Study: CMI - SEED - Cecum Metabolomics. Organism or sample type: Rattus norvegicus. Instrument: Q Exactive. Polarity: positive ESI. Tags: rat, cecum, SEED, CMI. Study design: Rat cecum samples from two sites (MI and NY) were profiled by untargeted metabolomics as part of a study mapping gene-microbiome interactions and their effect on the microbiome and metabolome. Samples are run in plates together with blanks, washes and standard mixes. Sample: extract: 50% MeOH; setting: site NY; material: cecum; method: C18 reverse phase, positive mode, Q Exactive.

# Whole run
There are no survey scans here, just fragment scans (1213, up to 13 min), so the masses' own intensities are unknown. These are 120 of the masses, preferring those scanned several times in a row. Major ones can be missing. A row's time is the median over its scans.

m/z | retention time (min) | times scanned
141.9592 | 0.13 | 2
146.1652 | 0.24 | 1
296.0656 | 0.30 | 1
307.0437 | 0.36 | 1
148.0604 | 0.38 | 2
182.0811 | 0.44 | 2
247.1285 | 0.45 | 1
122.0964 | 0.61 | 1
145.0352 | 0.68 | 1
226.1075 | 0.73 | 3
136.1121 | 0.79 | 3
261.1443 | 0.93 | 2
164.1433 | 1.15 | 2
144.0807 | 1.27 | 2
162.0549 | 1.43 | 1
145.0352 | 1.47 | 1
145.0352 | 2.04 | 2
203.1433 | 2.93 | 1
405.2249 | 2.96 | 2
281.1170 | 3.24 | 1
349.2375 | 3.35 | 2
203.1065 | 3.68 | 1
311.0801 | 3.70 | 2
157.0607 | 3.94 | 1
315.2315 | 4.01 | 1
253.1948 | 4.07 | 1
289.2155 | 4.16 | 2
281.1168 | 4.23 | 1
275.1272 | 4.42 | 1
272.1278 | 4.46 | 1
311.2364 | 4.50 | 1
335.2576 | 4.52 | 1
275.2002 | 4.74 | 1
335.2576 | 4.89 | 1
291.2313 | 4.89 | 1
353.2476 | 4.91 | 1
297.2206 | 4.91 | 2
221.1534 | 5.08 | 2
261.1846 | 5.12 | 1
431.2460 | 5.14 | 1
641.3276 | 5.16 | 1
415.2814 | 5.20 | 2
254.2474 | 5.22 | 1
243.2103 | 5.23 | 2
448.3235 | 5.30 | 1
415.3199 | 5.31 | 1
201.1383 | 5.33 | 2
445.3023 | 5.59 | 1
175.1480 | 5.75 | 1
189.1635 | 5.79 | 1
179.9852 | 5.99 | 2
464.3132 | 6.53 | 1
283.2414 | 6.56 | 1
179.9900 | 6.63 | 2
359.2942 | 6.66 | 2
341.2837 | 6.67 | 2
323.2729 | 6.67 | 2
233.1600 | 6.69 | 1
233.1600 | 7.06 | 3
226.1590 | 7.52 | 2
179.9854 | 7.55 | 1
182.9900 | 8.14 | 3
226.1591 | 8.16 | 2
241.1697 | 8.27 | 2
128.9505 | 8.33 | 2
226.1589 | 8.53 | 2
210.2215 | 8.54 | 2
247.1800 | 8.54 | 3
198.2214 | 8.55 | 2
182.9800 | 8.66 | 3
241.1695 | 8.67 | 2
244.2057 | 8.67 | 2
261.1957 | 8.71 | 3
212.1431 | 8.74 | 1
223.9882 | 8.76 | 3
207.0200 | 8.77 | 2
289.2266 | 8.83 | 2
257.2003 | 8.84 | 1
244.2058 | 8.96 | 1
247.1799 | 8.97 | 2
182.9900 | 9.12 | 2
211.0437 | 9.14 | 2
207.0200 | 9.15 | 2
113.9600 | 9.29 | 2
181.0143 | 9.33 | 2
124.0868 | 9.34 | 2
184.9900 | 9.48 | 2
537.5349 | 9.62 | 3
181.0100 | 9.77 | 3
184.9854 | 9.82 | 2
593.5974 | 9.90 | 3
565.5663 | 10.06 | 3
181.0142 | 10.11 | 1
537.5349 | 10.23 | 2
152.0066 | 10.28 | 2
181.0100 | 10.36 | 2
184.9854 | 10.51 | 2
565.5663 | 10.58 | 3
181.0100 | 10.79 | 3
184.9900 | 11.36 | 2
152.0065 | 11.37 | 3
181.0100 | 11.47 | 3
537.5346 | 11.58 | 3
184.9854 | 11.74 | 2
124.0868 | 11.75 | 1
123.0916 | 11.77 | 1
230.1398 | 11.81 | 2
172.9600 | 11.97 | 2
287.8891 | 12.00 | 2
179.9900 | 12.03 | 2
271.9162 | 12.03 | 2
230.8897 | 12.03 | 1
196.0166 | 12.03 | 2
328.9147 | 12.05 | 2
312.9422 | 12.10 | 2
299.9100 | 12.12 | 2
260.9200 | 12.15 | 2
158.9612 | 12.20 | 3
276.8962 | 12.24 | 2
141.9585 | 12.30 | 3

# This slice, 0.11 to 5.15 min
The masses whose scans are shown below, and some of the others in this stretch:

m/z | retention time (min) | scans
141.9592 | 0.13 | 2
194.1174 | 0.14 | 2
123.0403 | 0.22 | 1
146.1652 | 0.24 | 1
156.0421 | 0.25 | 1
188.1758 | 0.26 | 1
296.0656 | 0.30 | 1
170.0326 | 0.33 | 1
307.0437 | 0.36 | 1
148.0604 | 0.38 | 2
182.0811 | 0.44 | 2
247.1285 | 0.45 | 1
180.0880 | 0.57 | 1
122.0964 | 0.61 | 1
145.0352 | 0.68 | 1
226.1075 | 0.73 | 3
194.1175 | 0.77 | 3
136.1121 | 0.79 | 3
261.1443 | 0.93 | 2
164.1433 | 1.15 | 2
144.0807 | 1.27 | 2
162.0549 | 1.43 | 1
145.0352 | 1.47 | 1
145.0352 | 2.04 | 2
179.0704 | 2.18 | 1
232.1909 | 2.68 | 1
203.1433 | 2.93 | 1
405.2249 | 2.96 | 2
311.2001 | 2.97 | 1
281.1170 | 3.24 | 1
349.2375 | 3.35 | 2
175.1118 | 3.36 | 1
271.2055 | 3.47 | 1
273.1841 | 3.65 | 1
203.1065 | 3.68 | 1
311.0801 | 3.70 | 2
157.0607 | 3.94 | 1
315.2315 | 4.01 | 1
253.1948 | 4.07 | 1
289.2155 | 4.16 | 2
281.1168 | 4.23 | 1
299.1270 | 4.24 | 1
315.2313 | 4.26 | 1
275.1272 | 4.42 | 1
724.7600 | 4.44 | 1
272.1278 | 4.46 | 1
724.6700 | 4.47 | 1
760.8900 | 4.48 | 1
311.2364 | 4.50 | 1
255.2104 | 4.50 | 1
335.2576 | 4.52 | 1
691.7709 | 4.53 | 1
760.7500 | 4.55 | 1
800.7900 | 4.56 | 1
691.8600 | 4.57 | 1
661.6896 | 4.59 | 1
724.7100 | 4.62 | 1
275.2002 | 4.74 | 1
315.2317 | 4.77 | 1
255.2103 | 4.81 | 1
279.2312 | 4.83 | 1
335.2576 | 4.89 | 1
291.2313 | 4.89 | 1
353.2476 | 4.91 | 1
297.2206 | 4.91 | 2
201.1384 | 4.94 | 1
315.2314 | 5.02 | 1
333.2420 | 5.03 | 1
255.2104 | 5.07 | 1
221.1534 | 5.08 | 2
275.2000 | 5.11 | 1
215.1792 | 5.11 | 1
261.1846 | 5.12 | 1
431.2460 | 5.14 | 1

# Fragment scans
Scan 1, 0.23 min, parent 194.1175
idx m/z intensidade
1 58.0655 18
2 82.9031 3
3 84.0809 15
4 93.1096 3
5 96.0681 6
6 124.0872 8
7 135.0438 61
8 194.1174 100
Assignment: Ion C11H16NO2+, likely [M+H]+ of C11H15NO2; structure open.
Peaks: 58.0655 C3H8N+; 84.0809 C5H10N+; 135.0438 C8H7O2+ (C3H9N lost); 194.1174 C11H16NO2+ (precursor)
Candidates for C11H15NO2 [M+H]+, with the chance of each: 1,3-Benzodioxolylbutanamine, CCC(N)Cc1ccc2c(c1)OCO2, p=0.10; CNC(C)Cc1cccc(C(=O)O)c1 (in silico), p=0.04; 3-[[ethyl(methyl)amino]methyl]benzoic acid, CCN(C)Cc1cccc(C(=O)O)c1, p=0.04; none of these, p=0.82

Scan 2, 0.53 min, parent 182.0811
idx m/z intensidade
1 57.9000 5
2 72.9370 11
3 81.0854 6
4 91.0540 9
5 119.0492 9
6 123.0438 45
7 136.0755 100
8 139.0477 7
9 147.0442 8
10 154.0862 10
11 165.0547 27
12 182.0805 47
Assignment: C9H11NO3, seen as [M+H]+. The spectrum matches Tyrosine, O=C(O)C(N)Cc1ccc(O)cc1 (MSI level 2). Compound class: Carboxylic acids and derivatives.
Peaks: 91.0540 C7H7+ (C2H5NO3 lost); 119.0492 C8H7O+ (CH5NO2 lost); 123.0438 C7H7O2+ (C2H5NO lost); 136.0755 C8H10NO+ (CH2O2 lost); 147.0442 C9H7O2+ (H2O + NH3 lost); 165.0547 C9H9O3+ (NH3 lost); 182.0805 C9H12NO3+ (precursor)

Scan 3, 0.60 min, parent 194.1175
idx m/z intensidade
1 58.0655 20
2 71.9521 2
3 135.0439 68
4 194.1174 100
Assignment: Ion formula C11H16NO2+; adduct and structure open.
Peaks: 58.0655 C3H8N+; 135.0439 C8H7O2+ (C3H9N lost); 194.1174 C11H16NO2+ (precursor)
Candidates for C11H16NO2 [M]+, with the chance of each: (4-carboxyphenyl)methyl-trimethylazanium, C[N+](C)(C)Cc1ccc(C(=O)O)cc1, p=0.16; none of these, p=0.84

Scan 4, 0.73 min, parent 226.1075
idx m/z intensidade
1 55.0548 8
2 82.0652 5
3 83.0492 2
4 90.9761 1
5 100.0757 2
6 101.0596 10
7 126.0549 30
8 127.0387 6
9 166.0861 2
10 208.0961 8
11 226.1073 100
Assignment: Ion C11H16NO4+, likely [M+H]+ of C11H15NO4; structure open.
Peaks: 55.0548 C4H7+; 82.0652 C5H8N+; 83.0492 C5H7O+; 100.0757 C5H10NO+; 101.0596 C5H9O2+; 126.0549 C6H8NO2+; 127.0387 C6H7O3+ (C5H9NO lost); 166.0861 C9H12NO2+ (C2H4O2 lost); 208.0961 C11H14NO3+ (H2O lost); 226.1073 C11H16NO4+ (precursor)
Candidates for C11H15NO4 [M+H]+, with the chance of each: 5-(3-hydroxy-2-methyl-4-oxo-1-pyridinyl)pentanoic acid, Cc1c(O)c(=O)ccn1CCCCC(=O)O, p=0.17; Cc1cc(O)cc(=O)n1CCCCC(=O)O (in silico), p=0.06; none of these, p=0.77

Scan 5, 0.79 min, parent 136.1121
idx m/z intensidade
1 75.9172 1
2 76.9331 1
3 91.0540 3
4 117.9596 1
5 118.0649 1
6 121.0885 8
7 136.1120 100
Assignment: Ion formula C9H14N+; adduct and structure open.
Peaks: 91.0540 C7H7+ (C2H7N lost); 121.0885 C8H11N+•; 136.1120 C9H14N+ (precursor)

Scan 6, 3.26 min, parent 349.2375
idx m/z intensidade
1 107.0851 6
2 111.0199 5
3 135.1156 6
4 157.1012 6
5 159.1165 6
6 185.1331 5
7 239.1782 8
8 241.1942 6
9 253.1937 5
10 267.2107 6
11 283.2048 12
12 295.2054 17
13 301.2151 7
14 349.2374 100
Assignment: Ion formula C21H33O4+; adduct and structure open. Class: Steroids and steroid derivatives.
Peaks: 107.0851 C8H11+; 157.1012 C12H13+; 159.1165 C12H15+; 185.1331 C14H17+; 241.1942 C18H25+; 267.2107 C20H27+; 283.2048 C20H27O+; 295.2054 C21H27O+ (3 H2O lost); 301.2151 C20H29O2+ (CH4O2 lost); 349.2374 C21H33O4+ (precursor)
Candidates, with the chance of each: Alfadolone, CC12CC(=O)C3C(CCC4CC(O)CCC43C)C1CCC2C(=O)CO as [M+H]+, p=0.44; CC12CCC(O)CC1CCC1C2C(O)CC2(C)C1CCC2(O)C(=O)CO as [M+H-H2O]+, p=0.13; CC12CCCCC1CCC1C2C2CC3(C(O)O2)C(C(=O)CO)CCC13 as [M+H]+, p=0.08; CC12CCC(=O)CC1CCC1C2CCC23COC(O)(CO)C2CCC13 as [M+H]+, p=0.07; 17alpha,21-Dihydroxypregnenolone, CC12CCC(O)CC1=CCC1C2CCC2(C)C1CCC2(O)C(=O)CO as [M+H]+, p=0.06; none of these, p=0.22

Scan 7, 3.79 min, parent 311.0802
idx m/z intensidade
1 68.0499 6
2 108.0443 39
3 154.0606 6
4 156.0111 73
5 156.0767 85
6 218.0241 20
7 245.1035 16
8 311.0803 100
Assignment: C12H14N4O4S, seen as [M+H]+. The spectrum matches Sulfadimethoxine, COc1cc(NS(=O)(=O)c2ccc(N)cc2)nc(OC)n1 (MSI level 2). Belongs to Benzenoids > Benzene and substituted derivatives.
Peaks: 108.0443 C6H6NO+; 156.0111 C6H6NO2S+ from *S(=O)(=O)c1ccc(N)cc1; 156.0767 C6H10N3O2+ from *Nc1cc(OC)nc(OC)n1; 245.1035 C12H13N4O2+ (H2O2S lost); 311.0803 C12H15N4O4S+ (precursor)

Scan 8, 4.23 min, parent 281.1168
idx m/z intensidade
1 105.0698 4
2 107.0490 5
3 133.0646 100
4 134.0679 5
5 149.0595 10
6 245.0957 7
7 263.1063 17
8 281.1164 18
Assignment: Ion formula C18H17O3+; adduct and structure open. Class: Furanoid lignans.
Peaks: 105.0698 C8H9+; 107.0490 C7H7O+; 133.0646 C9H9O+; 149.0595 C9H9O2+; 245.0957 C18H13O+ (2 H2O lost); 263.1063 C18H15O2+ (H2O lost); 281.1164 C18H17O3+ (precursor)

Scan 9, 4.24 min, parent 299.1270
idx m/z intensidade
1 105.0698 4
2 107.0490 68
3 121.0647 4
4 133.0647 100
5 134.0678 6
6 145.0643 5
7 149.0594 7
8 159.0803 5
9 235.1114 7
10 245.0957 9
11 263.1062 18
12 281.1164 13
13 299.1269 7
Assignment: Putatively Enterolactone (C18H18O4, [M+H]+): O=C1OCC(Cc2cccc(O)c2)C1Cc1cccc(O)c1. Belongs to Lignans, neolignans and related compounds > Furanoid lignans.
Peaks: 105.0698 C8H9+; 107.0490 C7H7O+ from *Cc1cccc(O)c1; 121.0647 C8H9O+; 133.0647 C9H9O+; 145.0643 C10H9O+; 149.0594 C9H9O2+; 159.0803 C11H11O+; 235.1114 C17H15O+ (CH2O2 + H2O lost); 245.0957 C18H13O+ (3 H2O lost); 263.1062 C18H15O2+ (2 H2O lost); 281.1164 C18H17O3+ (H2O lost); 299.1269 C18H19O4+ (precursor)

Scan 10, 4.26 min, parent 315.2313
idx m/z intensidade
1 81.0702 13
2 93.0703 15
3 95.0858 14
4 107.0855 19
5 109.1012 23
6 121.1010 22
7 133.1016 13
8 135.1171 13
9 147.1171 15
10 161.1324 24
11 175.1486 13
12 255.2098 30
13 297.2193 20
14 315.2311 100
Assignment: Ion formula C21H31O2+; adduct and structure open.
Peaks: 81.0702 C6H9+; 93.0703 C7H9+; 95.0858 C7H11+; 107.0855 C8H11+; 109.1012 C8H13+; 121.1010 C9H13+; 133.1016 C10H13+; 135.1171 C10H15+; 147.1171 C11H15+; 161.1324 C12H17+; 175.1486 C13H19+; 255.2098 C19H27+ (C2H4O2 lost); 315.2311 C21H31O2+ (precursor)

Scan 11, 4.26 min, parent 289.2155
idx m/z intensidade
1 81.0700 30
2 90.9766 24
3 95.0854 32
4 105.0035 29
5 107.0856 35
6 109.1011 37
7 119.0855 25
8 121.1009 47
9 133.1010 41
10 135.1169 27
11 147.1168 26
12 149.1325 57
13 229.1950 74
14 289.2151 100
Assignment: Ion formula C19H29O2+; adduct and structure open.
Peaks: 81.0700 C6H9+; 95.0854 C7H11+; 107.0856 C8H11+; 109.1011 C8H13+; 119.0855 C9H11+; 121.1009 C9H13+; 133.1010 C10H13+; 135.1169 C10H15+; 147.1168 C11H15+; 149.1325 C11H17+; 229.1950 C17H25+ (C2H4O2 lost); 289.2151 C19H29O2+ (precursor)

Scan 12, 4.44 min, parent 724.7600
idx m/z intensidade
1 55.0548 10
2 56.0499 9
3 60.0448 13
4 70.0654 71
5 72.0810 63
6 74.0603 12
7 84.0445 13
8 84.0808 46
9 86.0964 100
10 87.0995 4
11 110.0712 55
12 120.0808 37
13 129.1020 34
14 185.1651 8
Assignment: Small ions: 129.1020 C6H13N2O+, 120.0808 C8H10N+, 110.0712 C5H8N3+, 86.0964 C5H12N+, 84.0808 C5H10N+, 84.0445 C4H6NO+, 74.0603 C3H8NO+, 72.0810 C4H10N+, 70.0654 C4H8N+, 60.0448 C2H6NO+, 56.0499 C3H6N+, 55.0548 C4H7+. Often a marker: 120.0808 (phenylalanine immonium), 110.0712 (histidine immonium), 86.0964 (leucine or isoleucine immonium); isomers are possible.

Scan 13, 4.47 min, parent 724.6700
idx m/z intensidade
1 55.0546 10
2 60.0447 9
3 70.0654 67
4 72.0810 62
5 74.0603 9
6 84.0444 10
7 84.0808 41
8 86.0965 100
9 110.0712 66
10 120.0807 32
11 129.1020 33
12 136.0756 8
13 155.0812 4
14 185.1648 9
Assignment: Small ions: 136.0756 C8H10NO+, 129.1020 C6H13N2O+, 120.0807 C8H10N+, 110.0712 C5H8N3+, 86.0965 C5H12N+, 84.0808 C5H10N+, 84.0444 C4H6NO+, 74.0603 C3H8NO+, 72.0810 C4H10N+, 70.0654 C4H8N+, 60.0447 C2H6NO+, 55.0546 C4H7+. Often a marker: 120.0807 (phenylalanine immonium), 110.0712 (histidine immonium), 86.0965 (leucine or isoleucine immonium); isomers are possible. Ranked ion formulas (unconfirmed): C47H86N3O2+, score 0.28.

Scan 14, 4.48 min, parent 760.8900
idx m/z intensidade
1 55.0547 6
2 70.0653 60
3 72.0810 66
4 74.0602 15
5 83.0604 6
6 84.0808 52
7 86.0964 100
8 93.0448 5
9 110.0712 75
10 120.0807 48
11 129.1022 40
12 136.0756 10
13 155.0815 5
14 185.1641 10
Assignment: Small ions: 136.0756 C8H10NO+, 129.1022 C6H13N2O+, 120.0807 C8H10N+, 110.0712 C5H8N3+, 86.0964 C5H12N+, 84.0808 C5H10N+, 83.0604 C4H7N2+, 74.0602 C3H8NO+, 72.0810 C4H10N+, 70.0653 C4H8N+, 55.0547 C4H7+. Often a marker: 120.0807 (phenylalanine immonium), 110.0712 (histidine immonium), 86.0964 (leucine or isoleucine immonium); isomers are possible.

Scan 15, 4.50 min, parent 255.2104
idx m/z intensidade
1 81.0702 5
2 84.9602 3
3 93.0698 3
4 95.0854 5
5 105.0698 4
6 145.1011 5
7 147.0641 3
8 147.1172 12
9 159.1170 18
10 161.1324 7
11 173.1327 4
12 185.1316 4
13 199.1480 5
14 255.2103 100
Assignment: Ion formula C19H27+; adduct and structure open.
Peaks: 81.0702 C6H9+; 93.0698 C7H9+; 95.0854 C7H11+; 105.0698 C8H9+; 145.1011 C11H13+; 147.1172 C11H15+; 159.1170 C12H15+ (C7H12 lost); 161.1324 C12H17+ (C7H10 lost); 173.1327 C13H17+ (C6H10 lost); 185.1316 C14H17+ (C5H10 lost); 199.1480 C15H19+ (C4H8 lost); 255.2103 C19H27+ (precursor)

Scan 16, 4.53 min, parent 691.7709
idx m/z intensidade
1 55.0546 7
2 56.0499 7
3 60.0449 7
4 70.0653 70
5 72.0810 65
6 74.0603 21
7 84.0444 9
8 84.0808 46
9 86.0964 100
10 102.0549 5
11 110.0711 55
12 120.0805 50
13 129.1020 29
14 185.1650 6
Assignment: Small ions: 129.1020 C6H13N2O+, 120.0805 C8H10N+, 110.0711 C5H8N3+, 102.0549 C4H8NO2+, 86.0964 C5H12N+, 84.0808 C5H10N+, 84.0444 C4H6NO+, 74.0603 C3H8NO+, 72.0810 C4H10N+, 70.0653 C4H8N+, 60.0449 C2H6NO+, 56.0499 C3H6N+, 55.0546 C4H7+. Often a marker: 120.0805 (phenylalanine immonium), 110.0711 (histidine immonium), 86.0964 (leucine or isoleucine immonium); isomers are possible.

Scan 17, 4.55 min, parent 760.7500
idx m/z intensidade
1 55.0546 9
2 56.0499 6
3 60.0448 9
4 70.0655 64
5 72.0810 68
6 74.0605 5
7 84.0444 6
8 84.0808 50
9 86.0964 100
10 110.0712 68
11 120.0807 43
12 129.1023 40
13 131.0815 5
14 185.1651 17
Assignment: Small ions: 131.0815 C5H11N2O2+, 129.1023 C6H13N2O+, 120.0807 C8H10N+, 110.0712 C5H8N3+, 86.0964 C5H12N+, 84.0808 C5H10N+, 84.0444 C4H6NO+, 74.0605 C3H8NO+, 72.0810 C4H10N+, 70.0655 C4H8N+, 60.0448 C2H6NO+, 56.0499 C3H6N+, 55.0546 C4H7+. Often a marker: 120.0807 (phenylalanine immonium), 110.0712 (histidine immonium), 86.0964 (leucine or isoleucine immonium); isomers are possible.

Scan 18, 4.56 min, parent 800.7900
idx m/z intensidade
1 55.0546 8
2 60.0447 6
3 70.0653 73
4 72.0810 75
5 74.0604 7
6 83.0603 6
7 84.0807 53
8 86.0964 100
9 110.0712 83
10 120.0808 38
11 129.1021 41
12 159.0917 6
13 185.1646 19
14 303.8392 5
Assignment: Small ions: 159.0917 C10H11N2+, 129.1021 C6H13N2O+, 120.0808 C8H10N+, 110.0712 C5H8N3+, 86.0964 C5H12N+, 84.0807 C5H10N+, 83.0603 C4H7N2+, 74.0604 C3H8NO+, 72.0810 C4H10N+, 70.0653 C4H8N+, 60.0447 C2H6NO+, 55.0546 C4H7+. Often a marker: 120.0808 (phenylalanine immonium), 110.0712 (histidine immonium), 86.0964 (leucine or isoleucine immonium); isomers are possible.

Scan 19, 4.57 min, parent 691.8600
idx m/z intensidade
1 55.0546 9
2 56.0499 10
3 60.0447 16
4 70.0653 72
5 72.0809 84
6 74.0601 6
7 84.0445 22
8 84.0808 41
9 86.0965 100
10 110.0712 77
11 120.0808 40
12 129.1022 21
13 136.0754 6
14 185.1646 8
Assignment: Small ions: 129.1022 C6H13N2O+, 120.0808 C8H10N+, 110.0712 C5H8N3+, 86.0965 C5H12N+, 84.0808 C5H10N+, 84.0445 C4H6NO+, 74.0601 C3H8NO+, 72.0809 C4H10N+, 70.0653 C4H8N+, 60.0447 C2H6NO+, 56.0499 C3H6N+, 55.0546 C4H7+. Often a marker: 120.0808 (phenylalanine immonium), 110.0712 (histidine immonium), 86.0965 (leucine or isoleucine immonium); isomers are possible.

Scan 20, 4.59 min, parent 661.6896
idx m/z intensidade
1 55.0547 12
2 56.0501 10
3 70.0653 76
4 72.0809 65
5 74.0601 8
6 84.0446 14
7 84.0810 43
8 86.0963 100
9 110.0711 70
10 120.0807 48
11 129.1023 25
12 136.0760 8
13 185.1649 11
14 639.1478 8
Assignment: Small ions: 136.0760 C8H10NO+, 129.1023 C6H13N2O+, 120.0807 C8H10N+, 110.0711 C5H8N3+, 86.0963 C5H12N+, 84.0810 C5H10N+, 84.0446 C4H6NO+, 74.0601 C3H8NO+, 72.0809 C4H10N+, 70.0653 C4H8N+, 56.0501 C3H6N+, 55.0547 C4H7+. Often a marker: 120.0807 (phenylalanine immonium), 110.0711 (histidine immonium), 86.0963 (leucine or isoleucine immonium); isomers are possible.

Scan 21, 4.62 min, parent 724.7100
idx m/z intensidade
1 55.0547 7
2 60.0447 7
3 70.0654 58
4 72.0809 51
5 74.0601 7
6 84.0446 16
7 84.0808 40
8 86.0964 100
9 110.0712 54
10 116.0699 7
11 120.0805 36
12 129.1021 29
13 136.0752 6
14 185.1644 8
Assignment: Small ions: 129.1021 C6H13N2O+, 120.0805 C8H10N+, 116.0699 C5H10NO2+, 110.0712 C5H8N3+, 86.0964 C5H12N+, 84.0808 C5H10N+, 84.0446 C4H6NO+, 74.0601 C3H8NO+, 72.0809 C4H10N+, 70.0654 C4H8N+, 60.0447 C2H6NO+, 55.0547 C4H7+. Often a marker: 120.0805 (phenylalanine immonium), 110.0712 (histidine immonium), 86.0964 (leucine or isoleucine immonium); isomers are possible.

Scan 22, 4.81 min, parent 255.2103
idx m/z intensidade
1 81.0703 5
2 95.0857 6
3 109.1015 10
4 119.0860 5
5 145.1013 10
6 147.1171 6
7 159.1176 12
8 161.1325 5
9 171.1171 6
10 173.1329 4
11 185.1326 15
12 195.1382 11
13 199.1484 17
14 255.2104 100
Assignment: Ion formula C19H27+; adduct and structure open.
Peaks: 81.0703 C6H9+; 95.0857 C7H11+; 109.1015 C8H13+; 119.0860 C9H11+; 145.1013 C11H13+; 147.1171 C11H15+; 159.1176 C12H15+ (C7H12 lost); 161.1325 C12H17+ (C7H10 lost); 171.1171 C13H15+ (C6H12 lost); 173.1329 C13H17+ (C6H10 lost); 185.1326 C14H17+ (C5H10 lost); 199.1484 C15H19+ (C4H8 lost); 255.2104 C19H27+ (precursor)

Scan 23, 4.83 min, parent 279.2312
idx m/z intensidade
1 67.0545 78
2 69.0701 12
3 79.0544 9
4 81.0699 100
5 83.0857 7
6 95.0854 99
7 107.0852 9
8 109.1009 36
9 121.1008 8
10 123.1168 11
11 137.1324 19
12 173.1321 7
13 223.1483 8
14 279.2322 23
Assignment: Ion formula C18H31O2+; adduct and structure open.
Peaks: 67.0545 C5H7+; 69.0701 C5H9+; 79.0544 C6H7+; 81.0699 C6H9+; 83.0857 C6H11+; 95.0854 C7H11+; 107.0852 C8H11+; 109.1009 C8H13+; 121.1008 C9H13+; 123.1168 C9H15+; 137.1324 C10H17+; 279.2322 C18H31O2+ (precursor)

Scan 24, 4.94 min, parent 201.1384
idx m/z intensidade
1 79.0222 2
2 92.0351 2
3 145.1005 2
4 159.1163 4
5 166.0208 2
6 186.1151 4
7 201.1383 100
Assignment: Ion C13H17N2+, likely [M+H]+ of C13H16N2; structure open.
Peaks: 145.1005 C11H13+ (C2H4N2 lost); 159.1163 C12H15+ (CH2N2 lost); 186.1151 C12H14N2+•; 201.1383 C13H17N2+ (precursor)

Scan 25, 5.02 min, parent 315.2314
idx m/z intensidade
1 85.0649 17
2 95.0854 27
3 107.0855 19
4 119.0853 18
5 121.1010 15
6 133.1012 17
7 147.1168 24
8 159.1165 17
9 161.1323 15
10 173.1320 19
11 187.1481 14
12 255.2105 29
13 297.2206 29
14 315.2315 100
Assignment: Ion formula C21H31O2+; adduct and structure open. Class: Steroids and steroid derivatives.
Peaks: 85.0649 C5H9O+; 95.0854 C7H11+; 107.0855 C8H11+; 119.0853 C9H11+; 121.1010 C9H13+; 133.1012 C10H13+; 147.1168 C11H15+; 159.1165 C12H15+; 161.1323 C12H17+; 173.1320 C13H17+; 187.1481 C14H19+; 255.2105 C19H27+ (C2H4O2 lost); 297.2206 C21H29O+ (H2O lost); 315.2315 C21H31O2+ (precursor)

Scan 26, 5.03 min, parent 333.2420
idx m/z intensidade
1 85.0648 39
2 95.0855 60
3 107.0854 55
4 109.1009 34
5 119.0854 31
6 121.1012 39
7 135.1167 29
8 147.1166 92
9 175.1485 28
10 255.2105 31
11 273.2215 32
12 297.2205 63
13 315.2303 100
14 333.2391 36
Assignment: Ion C21H33O3+, likely [M+H]+ of C21H32O3; structure open.
Peaks: 85.0648 C5H9O+; 95.0855 C7H11+; 107.0854 C8H11+; 109.1009 C8H13+; 119.0854 C9H11+; 121.1012 C9H13+; 135.1167 C10H15+; 147.1166 C11H15+; 175.1485 C13H19+; 255.2105 C19H27+ (C2H6O3 lost); 273.2215 C19H29O+ (C2H4O2 lost); 297.2205 C21H29O+ (2 H2O lost); 315.2303 C21H31O2+ (H2O lost); 333.2391 C21H33O3+ (precursor)
Candidates for C21H32O3 [M+H]+, with the chance of each: Alfaxalone, CC(=O)C1CCC2C3CCC4CC(O)CCC4(C)C3C(=O)CC12C, p=0.24; CC(=O)C1CCC2C3CCC4CCC(O)CC4(C)C3C(=O)CC12C, p=0.06; CC(=O)C1CCC2C3CCC4CCCC(O)C4(C)C3C(=O)CC12C, p=0.05; CC(=O)C1CCC2C3CCC4CC(O)C(=O)CC4(C)C3CCC12C, p=0.05; CC(=O)C1CCC2(C)C(CCC3C4CCC(=O)OC4(C)CCC32)C1 (in silico), p=0.03; none of these, p=0.57

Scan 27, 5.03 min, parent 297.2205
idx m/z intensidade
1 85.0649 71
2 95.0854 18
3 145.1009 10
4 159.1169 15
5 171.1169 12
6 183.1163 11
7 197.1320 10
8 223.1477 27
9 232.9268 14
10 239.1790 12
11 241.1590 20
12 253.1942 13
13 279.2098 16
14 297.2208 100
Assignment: Ion formula C21H29O+; adduct and structure open.
Peaks: 85.0649 C5H9O+; 95.0854 C7H11+; 145.1009 C11H13+; 159.1169 C12H15+; 171.1169 C13H15+; 183.1163 C14H15+; 197.1320 C15H17+; 223.1477 C17H19+ (C4H10O lost); 239.1790 C18H23+ (C3H6O lost); 241.1590 C17H21O+ (C4H8 lost); 253.1942 C19H25+ (C2H4O lost); 279.2098 C21H27+ (H2O lost); 297.2208 C21H29O+ (precursor)

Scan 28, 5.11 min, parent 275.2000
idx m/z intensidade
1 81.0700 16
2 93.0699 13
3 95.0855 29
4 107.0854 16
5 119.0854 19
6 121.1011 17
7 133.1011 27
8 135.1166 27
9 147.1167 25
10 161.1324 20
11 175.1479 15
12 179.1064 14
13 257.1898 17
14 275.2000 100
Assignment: Ion formula C18H27O2+; adduct and structure open.
Peaks: 81.0700 C6H9+; 93.0699 C7H9+; 95.0855 C7H11+; 107.0854 C8H11+; 119.0854 C9H11+; 121.1011 C9H13+; 133.1011 C10H13+; 135.1166 C10H15+; 147.1167 C11H15+; 161.1324 C12H17+; 175.1479 C13H19+; 179.1064 C11H15O2+ (C7H12 lost); 257.1898 C18H25O+ (H2O lost); 275.2000 C18H27O2+ (precursor)

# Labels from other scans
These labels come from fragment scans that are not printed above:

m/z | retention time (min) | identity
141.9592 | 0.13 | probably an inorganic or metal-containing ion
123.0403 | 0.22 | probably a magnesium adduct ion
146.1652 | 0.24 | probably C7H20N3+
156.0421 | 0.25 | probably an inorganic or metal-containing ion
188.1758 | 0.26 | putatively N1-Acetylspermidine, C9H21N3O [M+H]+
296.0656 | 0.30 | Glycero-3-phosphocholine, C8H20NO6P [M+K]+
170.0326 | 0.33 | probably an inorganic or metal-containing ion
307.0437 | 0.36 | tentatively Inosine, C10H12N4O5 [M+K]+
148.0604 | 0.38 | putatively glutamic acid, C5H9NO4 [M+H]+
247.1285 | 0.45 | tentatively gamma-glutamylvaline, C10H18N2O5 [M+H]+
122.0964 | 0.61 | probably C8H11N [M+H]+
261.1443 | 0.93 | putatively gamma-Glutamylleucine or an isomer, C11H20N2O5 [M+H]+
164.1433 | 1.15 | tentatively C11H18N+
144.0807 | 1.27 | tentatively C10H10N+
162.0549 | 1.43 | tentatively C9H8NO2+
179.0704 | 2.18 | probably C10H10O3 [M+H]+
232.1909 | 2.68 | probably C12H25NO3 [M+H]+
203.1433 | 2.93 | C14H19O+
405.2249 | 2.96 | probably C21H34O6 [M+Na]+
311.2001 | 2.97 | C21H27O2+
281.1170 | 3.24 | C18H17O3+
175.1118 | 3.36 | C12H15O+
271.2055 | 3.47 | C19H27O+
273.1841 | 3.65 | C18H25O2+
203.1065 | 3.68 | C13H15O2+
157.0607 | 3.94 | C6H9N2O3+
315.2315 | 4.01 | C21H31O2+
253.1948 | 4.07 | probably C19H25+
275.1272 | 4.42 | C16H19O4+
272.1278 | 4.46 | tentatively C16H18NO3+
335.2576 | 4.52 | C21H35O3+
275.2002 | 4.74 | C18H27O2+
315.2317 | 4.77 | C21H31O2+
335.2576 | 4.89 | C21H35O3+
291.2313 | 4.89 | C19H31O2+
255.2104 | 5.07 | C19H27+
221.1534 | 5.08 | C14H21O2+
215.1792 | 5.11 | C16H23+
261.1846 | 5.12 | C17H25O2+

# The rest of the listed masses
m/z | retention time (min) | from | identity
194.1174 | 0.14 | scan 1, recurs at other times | probably C11H15NO2 [M+H]+ (perhaps background, or a peak's tail)
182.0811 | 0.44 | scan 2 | putatively Tyrosine, C9H11NO3 [M+H]+
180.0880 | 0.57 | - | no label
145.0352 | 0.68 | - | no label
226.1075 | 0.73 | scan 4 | probably C11H15NO4 [M+H]+
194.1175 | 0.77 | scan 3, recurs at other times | C11H16NO2+ (perhaps background, or a peak's tail)
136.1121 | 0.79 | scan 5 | C9H14N+
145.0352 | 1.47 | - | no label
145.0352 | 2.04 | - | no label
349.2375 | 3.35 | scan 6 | C21H33O4+
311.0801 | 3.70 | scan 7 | putatively Sulfadimethoxine, C12H14N4O4S [M+H]+, often an added standard
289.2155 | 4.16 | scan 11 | C19H29O2+
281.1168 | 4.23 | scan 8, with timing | probably [M+H-H2O]+ of the molecule that gives 299.1270 (putatively Enterolactone)
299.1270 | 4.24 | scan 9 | putatively Enterolactone, C18H18O4 [M+H]+
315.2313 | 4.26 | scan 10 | C21H31O2+
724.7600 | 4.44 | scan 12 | no label
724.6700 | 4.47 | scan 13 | no label
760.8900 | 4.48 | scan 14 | no label
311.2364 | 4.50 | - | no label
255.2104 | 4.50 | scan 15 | C19H27+
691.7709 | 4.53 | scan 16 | no label
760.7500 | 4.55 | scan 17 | no label
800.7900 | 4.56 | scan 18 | no label
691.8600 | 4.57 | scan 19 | no label
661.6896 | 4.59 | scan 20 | no label
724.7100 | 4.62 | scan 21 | no label
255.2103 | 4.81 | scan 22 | C19H27+
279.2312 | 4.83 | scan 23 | C18H31O2+
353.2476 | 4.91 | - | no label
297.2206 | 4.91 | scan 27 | C21H29O+
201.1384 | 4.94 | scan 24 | probably C13H16N2 [M+H]+
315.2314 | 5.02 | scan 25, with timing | probably [M+H-H2O]+ of the molecule that gives 333.2420 (C21H32O3)
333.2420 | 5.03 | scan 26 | probably C21H32O3 [M+H]+
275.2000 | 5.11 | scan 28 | C18H27O2+
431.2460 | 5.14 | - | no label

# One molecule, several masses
- At 4.24 min, 2 masses probably come from one molecule, putatively Enterolactone (C18H18O4): 299.1270 [M+H]+ and 281.1168 [M+H-H2O]+.
- At 5.03 min, 2 masses probably come from one molecule, C21H32O3: 333.2420 [M+H]+ and 315.2314 [M+H-H2O]+.